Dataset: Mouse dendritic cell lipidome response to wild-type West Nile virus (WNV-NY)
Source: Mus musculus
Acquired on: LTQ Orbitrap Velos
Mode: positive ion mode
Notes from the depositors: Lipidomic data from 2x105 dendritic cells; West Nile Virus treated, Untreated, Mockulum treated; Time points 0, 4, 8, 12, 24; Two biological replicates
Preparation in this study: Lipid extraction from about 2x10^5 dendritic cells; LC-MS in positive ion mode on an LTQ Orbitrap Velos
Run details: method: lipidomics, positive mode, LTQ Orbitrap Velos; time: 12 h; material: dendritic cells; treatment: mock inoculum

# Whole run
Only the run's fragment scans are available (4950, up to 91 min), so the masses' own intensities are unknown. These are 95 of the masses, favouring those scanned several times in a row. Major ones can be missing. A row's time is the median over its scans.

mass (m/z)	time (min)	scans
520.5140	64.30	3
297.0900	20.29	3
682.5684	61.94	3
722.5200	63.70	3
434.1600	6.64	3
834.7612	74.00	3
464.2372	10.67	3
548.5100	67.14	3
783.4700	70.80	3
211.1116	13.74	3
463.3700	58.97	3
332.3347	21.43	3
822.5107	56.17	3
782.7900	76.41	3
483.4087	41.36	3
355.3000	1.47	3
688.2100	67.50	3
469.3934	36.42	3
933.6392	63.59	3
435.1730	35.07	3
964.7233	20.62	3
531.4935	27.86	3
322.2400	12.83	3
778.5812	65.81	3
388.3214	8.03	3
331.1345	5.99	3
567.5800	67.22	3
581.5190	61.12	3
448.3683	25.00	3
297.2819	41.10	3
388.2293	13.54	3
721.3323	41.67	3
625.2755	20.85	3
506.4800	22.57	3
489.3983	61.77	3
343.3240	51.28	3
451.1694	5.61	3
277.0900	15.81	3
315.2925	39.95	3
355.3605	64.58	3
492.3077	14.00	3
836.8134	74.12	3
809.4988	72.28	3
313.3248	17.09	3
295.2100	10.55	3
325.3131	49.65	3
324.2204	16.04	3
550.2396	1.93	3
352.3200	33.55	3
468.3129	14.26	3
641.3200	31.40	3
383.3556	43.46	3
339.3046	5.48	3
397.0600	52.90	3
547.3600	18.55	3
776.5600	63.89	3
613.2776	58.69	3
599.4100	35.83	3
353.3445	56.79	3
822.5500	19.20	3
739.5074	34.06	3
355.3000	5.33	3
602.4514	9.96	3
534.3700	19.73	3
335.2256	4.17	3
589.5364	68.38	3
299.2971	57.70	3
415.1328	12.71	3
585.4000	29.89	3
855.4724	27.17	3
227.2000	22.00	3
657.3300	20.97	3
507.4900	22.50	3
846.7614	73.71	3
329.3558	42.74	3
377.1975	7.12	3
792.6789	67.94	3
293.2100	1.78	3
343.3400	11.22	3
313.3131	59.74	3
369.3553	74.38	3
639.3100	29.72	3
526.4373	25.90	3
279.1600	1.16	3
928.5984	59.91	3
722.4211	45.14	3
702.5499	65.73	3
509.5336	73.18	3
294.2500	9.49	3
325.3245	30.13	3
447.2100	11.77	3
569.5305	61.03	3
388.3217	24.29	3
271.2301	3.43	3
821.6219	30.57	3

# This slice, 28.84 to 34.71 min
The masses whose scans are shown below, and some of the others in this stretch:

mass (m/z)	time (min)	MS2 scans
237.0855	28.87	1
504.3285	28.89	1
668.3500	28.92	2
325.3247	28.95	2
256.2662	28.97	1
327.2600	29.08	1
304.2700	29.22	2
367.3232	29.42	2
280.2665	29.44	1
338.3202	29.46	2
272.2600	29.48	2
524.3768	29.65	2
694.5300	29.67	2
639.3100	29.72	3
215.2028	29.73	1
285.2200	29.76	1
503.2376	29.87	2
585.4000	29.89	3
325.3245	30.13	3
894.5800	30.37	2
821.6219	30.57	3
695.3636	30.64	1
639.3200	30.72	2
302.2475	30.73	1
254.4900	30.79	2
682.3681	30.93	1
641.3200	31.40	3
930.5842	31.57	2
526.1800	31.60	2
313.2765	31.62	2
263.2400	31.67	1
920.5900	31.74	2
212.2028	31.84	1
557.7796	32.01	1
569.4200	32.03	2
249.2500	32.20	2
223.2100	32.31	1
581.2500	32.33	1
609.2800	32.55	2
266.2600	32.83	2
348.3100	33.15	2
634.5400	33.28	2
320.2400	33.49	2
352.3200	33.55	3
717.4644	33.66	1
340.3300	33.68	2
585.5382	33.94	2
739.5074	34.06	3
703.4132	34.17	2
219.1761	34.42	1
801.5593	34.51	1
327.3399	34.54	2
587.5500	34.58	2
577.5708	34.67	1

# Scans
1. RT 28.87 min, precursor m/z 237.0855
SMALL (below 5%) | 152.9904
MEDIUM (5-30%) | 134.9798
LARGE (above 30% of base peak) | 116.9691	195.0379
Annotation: Probably not a sample metabolite as such: calcium adduct ion, CaC8H21O3S+. Estimated probability 0.93.

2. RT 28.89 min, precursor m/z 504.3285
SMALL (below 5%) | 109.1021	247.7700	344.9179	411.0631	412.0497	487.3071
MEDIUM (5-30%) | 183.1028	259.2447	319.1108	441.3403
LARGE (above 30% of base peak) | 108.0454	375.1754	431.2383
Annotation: Best ion formula, uncertain: C29H47NO4P+. Estimated probability 0.80.
Peaks:
- m/z 431.2383 C25H36O4P+ (C4H11N lost)
- m/z 375.1754 C21H28O4P+ (C8H19N lost)
- m/z 259.2447 C19H31+
- m/z 109.1021 C8H13+

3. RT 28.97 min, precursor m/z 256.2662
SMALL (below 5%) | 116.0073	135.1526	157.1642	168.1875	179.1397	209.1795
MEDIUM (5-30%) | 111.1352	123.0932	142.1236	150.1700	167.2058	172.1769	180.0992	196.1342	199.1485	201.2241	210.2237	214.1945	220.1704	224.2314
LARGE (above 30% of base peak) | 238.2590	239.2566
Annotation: Best ion formula, uncertain: C16H34NO+.

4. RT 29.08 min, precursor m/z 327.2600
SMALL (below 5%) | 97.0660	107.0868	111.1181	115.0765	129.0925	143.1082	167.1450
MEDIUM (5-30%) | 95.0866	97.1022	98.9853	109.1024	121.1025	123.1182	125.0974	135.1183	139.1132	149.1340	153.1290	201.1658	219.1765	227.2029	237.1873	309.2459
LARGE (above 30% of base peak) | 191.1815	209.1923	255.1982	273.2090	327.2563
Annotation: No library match. No confident formula. Fragments with one fitting formula: 125.0974 C8H13O+, 123.1182 C9H15+, 121.1025 C9H13+, 109.1024 C8H13+, 97.1022 C7H13+, 95.0866 C7H11+.

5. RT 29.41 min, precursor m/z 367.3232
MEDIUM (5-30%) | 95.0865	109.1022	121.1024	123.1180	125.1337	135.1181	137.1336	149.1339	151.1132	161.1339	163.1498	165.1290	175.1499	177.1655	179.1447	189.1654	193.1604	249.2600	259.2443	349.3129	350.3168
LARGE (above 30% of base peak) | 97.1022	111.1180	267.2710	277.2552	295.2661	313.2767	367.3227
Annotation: The ion is best explained as C23H43O3+.
Peaks:
- m/z 367.3227 precursor
- m/z 349.3129 C23H41O2+ (H2O lost)
- m/z 313.2767 C19H37O3+ (C4H6 lost)
- m/z 295.2661 C19H35O2+ (C4H8O lost)
- m/z 277.2552 C19H33O+ (C4H10O2 lost)
- m/z 267.2710 C18H35O+ (C5H8O2 lost)
- m/z 249.2600 C18H33+ (C5H10O3 lost)
- m/z 193.1604 C13H21O+ (C10H22O2 lost)
- m/z 189.1654 C14H21+
- m/z 179.1447 C12H19O+ (C11H24O2 lost)
- m/z 177.1655 C13H21+ (C10H22O3 lost)
- m/z 175.1499 C13H19+
- m/z 165.1290 C11H17O+
- m/z 163.1498 C12H19+
- m/z 161.1339 C12H17+
- m/z 151.1132 C10H15O+
- m/z 149.1339 C11H17+
- m/z 137.1336 C10H17+
- m/z 135.1181 C10H15+
- m/z 125.1337 C9H17+
- m/z 123.1180 C9H15+
- m/z 121.1024 C9H13+
- m/z 111.1180 C8H15+
- m/z 109.1022 C8H13+
- m/z 97.1022 C7H13+
- m/z 95.0865 C7H11+

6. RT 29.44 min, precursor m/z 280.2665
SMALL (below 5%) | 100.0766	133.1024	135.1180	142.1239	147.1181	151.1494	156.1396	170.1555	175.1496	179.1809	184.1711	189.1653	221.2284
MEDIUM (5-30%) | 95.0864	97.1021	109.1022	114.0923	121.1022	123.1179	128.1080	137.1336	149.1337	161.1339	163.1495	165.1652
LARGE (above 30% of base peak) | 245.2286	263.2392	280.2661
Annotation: The ion is C18H34NO+. Estimated probability 1.00.
Peaks:
- m/z 280.2661 precursor
- m/z 263.2392 C18H31O+ (NH3 lost)
- m/z 245.2286 C18H29+ (H2O + NH3 lost)
- m/z 221.2284 C16H29+ (C2H5NO lost)
- m/z 184.1711 C11H22NO+ (C7H12 lost)
- m/z 179.1809 C13H23+ (C5H11NO lost)
- m/z 170.1555 C10H20NO+ (C8H14 lost)
- m/z 165.1652 C12H21+ (C6H13NO lost)
- m/z 163.1495 C12H19+ (C6H15NO lost)
- m/z 156.1396 C9H18NO+ (C9H16 lost)
- m/z 151.1494 C11H19+ (C7H15NO lost)
- m/z 149.1337 C11H17+ (C7H17NO lost)
- m/z 147.1181 C11H15+
- m/z 142.1239 C8H16NO+ (C10H18 lost)
- m/z 137.1336 C10H17+ (C8H17NO lost)
- m/z 135.1180 C10H15+ (C8H19NO lost)
- m/z 133.1024 C10H13+
- m/z 128.1080 C7H14NO+ (C11H20 lost)
- m/z 123.1179 C9H15+ (C9H19NO lost)
- m/z 121.1022 C9H13+ (C9H21NO lost)
- m/z 114.0923 C6H12NO+ (C12H22 lost)
- m/z 109.1022 C8H13+ (C10H21NO lost)
- m/z 100.0766 C5H10NO+ (C13H24 lost)
- m/z 97.1021 C7H13+ (C11H21NO lost)
- m/z 95.0864 C7H11+ (C11H23NO lost)

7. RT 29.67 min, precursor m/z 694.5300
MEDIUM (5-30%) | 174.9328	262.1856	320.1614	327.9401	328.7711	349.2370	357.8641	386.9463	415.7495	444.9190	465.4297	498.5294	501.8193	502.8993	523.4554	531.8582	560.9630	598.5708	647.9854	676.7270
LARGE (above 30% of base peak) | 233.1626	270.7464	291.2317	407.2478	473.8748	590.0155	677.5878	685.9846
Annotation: Reads as inorganic or metal-containing ion. Estimated probability 0.65.

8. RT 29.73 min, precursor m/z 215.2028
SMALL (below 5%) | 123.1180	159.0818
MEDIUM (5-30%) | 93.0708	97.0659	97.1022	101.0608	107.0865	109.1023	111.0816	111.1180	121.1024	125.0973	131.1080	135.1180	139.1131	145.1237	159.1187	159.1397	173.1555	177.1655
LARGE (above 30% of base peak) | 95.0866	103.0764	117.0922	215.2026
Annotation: Ion C13H27O2+, likely [M+H]+ of C13H26O2; structure open. Estimated probability 0.99.
Possible structures for C13H26O2 [M+H]+ (probability):
- Methyl laurate, CCCCCCCCCCCC(=O)OC: 0.09
- Tridecanoic acid, CCCCCCCCCCCCC(=O)O: 0.07
- not listed: 0.84
Peaks:
- m/z 215.2026 precursor
- m/z 173.1555 C10H21O2+ (C3H6 lost)
- m/z 159.1397 C9H19O2+ (C4H8 lost)
- m/z 145.1237 C8H17O2+ (C5H10 lost)
- m/z 135.1180 C10H15+
- m/z 131.1080 C7H15O2+ (C6H12 lost)
- m/z 117.0922 C6H13O2+ (C7H14 lost)
- m/z 111.1180 C8H15+ (C5H12O2 lost)
- m/z 111.0816 C7H11O+
- m/z 109.1023 C8H13+
- m/z 107.0865 C8H11+
- m/z 103.0764 C5H11O2+ (C8H16 lost)
- m/z 101.0608 C5H9O2+ (C8H18 lost)
- m/z 97.1022 C7H13+ (C6H14O2 lost)
- m/z 97.0659 C6H9O+
- m/z 95.0866 C7H11+
- m/z 93.0708 C7H9+

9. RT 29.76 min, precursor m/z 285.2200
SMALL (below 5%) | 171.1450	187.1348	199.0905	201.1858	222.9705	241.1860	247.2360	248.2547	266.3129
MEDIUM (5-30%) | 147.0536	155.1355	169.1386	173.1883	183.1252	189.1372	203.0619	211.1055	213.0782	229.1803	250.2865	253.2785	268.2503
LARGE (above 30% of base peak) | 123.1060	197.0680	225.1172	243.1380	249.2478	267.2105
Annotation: Ion C15H29N2O3+, likely [M+H]+ of C15H28N2O3; structure open. Much of the strong signal is not assigned to this ion.

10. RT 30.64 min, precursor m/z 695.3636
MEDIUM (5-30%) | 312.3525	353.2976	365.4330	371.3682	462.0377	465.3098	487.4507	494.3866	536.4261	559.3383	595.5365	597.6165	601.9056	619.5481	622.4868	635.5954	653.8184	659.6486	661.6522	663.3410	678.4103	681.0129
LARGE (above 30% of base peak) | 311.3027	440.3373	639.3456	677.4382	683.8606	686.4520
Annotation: Best ion formula, uncertain: C35H57N2O8P2+. Another ion of the same compound would help confirm this.

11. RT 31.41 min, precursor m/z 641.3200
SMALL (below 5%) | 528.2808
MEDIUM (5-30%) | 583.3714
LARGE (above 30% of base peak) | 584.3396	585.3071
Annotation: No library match. No confident formula.

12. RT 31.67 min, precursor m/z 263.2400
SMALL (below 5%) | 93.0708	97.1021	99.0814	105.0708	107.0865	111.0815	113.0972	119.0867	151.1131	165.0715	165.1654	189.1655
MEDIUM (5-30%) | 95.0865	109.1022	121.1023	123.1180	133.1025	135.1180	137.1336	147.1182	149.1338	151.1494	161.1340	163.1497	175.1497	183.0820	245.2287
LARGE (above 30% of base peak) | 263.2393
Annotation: The ion is C18H31O+. Estimated probability 1.00. Likely class: Fatty Acyls.
Peaks:
- m/z 263.2393 precursor
- m/z 245.2287 C18H29+ (H2O lost)
- m/z 189.1655 C14H21+ (C4H10O lost)
- m/z 175.1497 C13H19+ (C5H12O lost)
- m/z 165.1654 C12H21+ (C6H10O lost)
- m/z 163.1497 C12H19+ (C6H12O lost)
- m/z 161.1340 C12H17+ (C6H14O lost)
- m/z 151.1494 C11H19+ (C7H12O lost)
- m/z 151.1131 C10H15O+ (C8H16 lost)
- m/z 149.1338 C11H17+ (C7H14O lost)
- m/z 147.1182 C11H15+ (C7H16O lost)
- m/z 137.1336 C10H17+ (C8H14O lost)
- m/z 135.1180 C10H15+ (C8H16O lost)
- m/z 133.1025 C10H13+ (C8H18O lost)
- m/z 123.1180 C9H15+ (C9H16O lost)
- m/z 121.1023 C9H13+ (C9H18O lost)
- m/z 119.0867 C9H11+ (C9H20O lost)
- m/z 113.0972 C7H13O+ (C11H18 lost)
- m/z 111.0815 C7H11O+ (C11H20 lost)
- m/z 109.1022 C8H13+ (C10H18O lost)
- m/z 107.0865 C8H11+ (C10H20O lost)
- m/z 105.0708 C8H9+ (C10H22O lost)
- m/z 99.0814 C6H11O+ (C12H20 lost)
- m/z 97.1021 C7H13+ (C11H18O lost)
- m/z 95.0865 C7H11+ (C11H20O lost)
- m/z 93.0708 C7H9+ (C11H22O lost)

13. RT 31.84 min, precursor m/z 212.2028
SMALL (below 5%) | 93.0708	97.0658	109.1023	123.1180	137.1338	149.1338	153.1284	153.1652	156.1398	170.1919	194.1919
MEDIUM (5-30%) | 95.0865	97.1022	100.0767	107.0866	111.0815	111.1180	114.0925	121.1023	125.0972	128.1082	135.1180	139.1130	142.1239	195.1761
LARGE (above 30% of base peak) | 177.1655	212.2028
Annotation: The ion is C13H26NO+. Estimated probability 0.99.
Peaks:
- m/z 212.2028 precursor
- m/z 195.1761 C13H23O+ (NH3 lost)
- m/z 177.1655 C13H21+ (H2O + NH3 lost)
- m/z 170.1919 C11H24N+ (C2H2O lost)
- m/z 156.1398 C9H18NO+ (C4H8 lost)
- m/z 153.1652 C11H21+ (C2H5NO lost)
- m/z 149.1338 C11H17+
- m/z 142.1239 C8H16NO+ (C5H10 lost)
- m/z 139.1130 C9H15O+ (C4H11N lost)
- m/z 137.1338 C10H17+ (C3H9NO lost)
- m/z 135.1180 C10H15+
- m/z 128.1082 C7H14NO+ (C6H12 lost)
- m/z 125.0972 C8H13O+ (C5H13N lost)
- m/z 123.1180 C9H15+ (C4H11NO lost)
- m/z 114.0925 C6H12NO+ (C7H14 lost)
- m/z 111.1180 C8H15+ (C5H11NO lost)
- m/z 111.0815 C7H11O+ (C6H15N lost)
- m/z 109.1023 C8H13+ (C5H13NO lost)
- m/z 107.0866 C8H11+
- m/z 100.0767 C5H10NO+ (C8H16 lost)
- m/z 97.1022 C7H13+ (C6H13NO lost)
- m/z 97.0658 C6H9O+ (C7H17N lost)
- m/z 95.0865 C7H11+ (C6H15NO lost)
- m/z 93.0708 C7H9+

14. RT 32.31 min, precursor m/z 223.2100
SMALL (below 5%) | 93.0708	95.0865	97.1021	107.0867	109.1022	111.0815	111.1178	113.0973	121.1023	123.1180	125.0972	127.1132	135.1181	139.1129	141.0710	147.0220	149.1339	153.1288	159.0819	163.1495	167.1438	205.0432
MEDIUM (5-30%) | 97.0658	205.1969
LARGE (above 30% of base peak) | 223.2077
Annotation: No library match. No confident formula.

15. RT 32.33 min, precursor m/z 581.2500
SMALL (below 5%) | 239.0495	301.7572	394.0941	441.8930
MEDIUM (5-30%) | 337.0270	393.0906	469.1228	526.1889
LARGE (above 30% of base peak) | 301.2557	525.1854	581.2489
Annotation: Formula only (level 4): C25H40O15, [M+H]+.
Peaks:
- m/z 581.2489 precursor
- m/z 525.1854 C21H33O15+ (C4H8 lost)
- m/z 469.1228 C17H25O15+ (C8H16 lost)
- m/z 393.0906 C11H21O15+ (C14H20 lost)
- m/z 301.2557 C21H33O+

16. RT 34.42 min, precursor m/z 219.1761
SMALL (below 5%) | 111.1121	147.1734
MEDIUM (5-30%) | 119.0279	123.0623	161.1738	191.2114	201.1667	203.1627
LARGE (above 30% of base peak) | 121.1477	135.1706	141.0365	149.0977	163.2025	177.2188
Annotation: Best ion formula, uncertain: C15H23O+. Much of the strong signal is not assigned to this ion.

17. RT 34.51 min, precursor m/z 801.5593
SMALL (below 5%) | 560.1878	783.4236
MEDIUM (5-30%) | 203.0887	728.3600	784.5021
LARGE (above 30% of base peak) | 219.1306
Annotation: Best ion formula, uncertain: C48H73N4O6+. Another ion of the same compound would help confirm this. Much of the strong signal is not assigned to this ion.

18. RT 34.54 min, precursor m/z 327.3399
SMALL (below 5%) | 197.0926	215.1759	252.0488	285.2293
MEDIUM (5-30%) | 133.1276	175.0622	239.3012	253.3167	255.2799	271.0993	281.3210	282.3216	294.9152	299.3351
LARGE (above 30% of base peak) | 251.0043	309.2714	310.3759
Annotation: The ion is C20H43N2O+. A better scan would help confirm this. Much of the strong signal is not assigned to this ion.

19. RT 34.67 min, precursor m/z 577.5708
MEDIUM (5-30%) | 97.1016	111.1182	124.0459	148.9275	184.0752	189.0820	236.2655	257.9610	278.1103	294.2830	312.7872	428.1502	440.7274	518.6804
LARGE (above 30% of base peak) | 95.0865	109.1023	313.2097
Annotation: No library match. No confident formula. Fragments with one fitting formula: 111.1182 C8H15+, 109.1023 C8H13+, 97.1016 C7H13+, 95.0865 C7H11+.

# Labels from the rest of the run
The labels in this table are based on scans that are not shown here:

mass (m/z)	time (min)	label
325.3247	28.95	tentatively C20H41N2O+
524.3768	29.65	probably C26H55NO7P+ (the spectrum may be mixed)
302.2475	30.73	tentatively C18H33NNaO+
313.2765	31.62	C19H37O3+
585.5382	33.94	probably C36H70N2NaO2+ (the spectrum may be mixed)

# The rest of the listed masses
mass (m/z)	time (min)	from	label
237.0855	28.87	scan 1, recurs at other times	probably a calcium adduct ion (perhaps background, or a peak's tail)
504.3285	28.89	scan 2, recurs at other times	tentatively C29H47NO4P+ (perhaps background, or a peak's tail)
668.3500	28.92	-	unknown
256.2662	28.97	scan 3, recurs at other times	tentatively C16H34NO+ (perhaps background, or a peak's tail)
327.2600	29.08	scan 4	unknown
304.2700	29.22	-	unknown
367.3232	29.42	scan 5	C23H43O3+
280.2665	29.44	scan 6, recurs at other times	C18H34NO+ (perhaps background, or a peak's tail)
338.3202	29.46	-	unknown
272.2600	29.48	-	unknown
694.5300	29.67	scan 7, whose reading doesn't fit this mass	unknown
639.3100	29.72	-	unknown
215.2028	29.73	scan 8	probably C13H26O2 [M+H]+
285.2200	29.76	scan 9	probably C15H28N2O3 [M+H]+ (the spectrum may be mixed)
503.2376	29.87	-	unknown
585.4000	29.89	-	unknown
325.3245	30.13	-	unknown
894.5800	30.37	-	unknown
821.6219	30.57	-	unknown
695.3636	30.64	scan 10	tentatively C35H57N2O8P2+
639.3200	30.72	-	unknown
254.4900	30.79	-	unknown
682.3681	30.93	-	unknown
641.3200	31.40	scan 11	unknown
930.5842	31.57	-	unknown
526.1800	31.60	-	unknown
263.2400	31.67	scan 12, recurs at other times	C18H31O+ (perhaps background, or a peak's tail)
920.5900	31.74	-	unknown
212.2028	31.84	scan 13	C13H26NO+
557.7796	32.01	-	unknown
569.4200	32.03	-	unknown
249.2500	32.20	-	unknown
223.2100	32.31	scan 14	unknown
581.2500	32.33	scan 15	probably C25H40O15 [M+H]+
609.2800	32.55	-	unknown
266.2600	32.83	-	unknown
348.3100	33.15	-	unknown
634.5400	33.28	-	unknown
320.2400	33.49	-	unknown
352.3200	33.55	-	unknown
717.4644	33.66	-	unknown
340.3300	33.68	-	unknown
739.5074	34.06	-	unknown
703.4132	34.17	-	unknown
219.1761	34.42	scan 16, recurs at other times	tentatively C15H23O+ (the spectrum may be mixed) (perhaps background, or a peak's tail)
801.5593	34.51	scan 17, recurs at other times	tentatively C48H73N4O6+ (the spectrum may be mixed) (perhaps background, or a peak's tail)
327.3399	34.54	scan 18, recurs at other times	probably C20H43N2O+ (the spectrum may be mixed) (perhaps background, or a peak's tail)
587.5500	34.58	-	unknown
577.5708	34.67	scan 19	unknown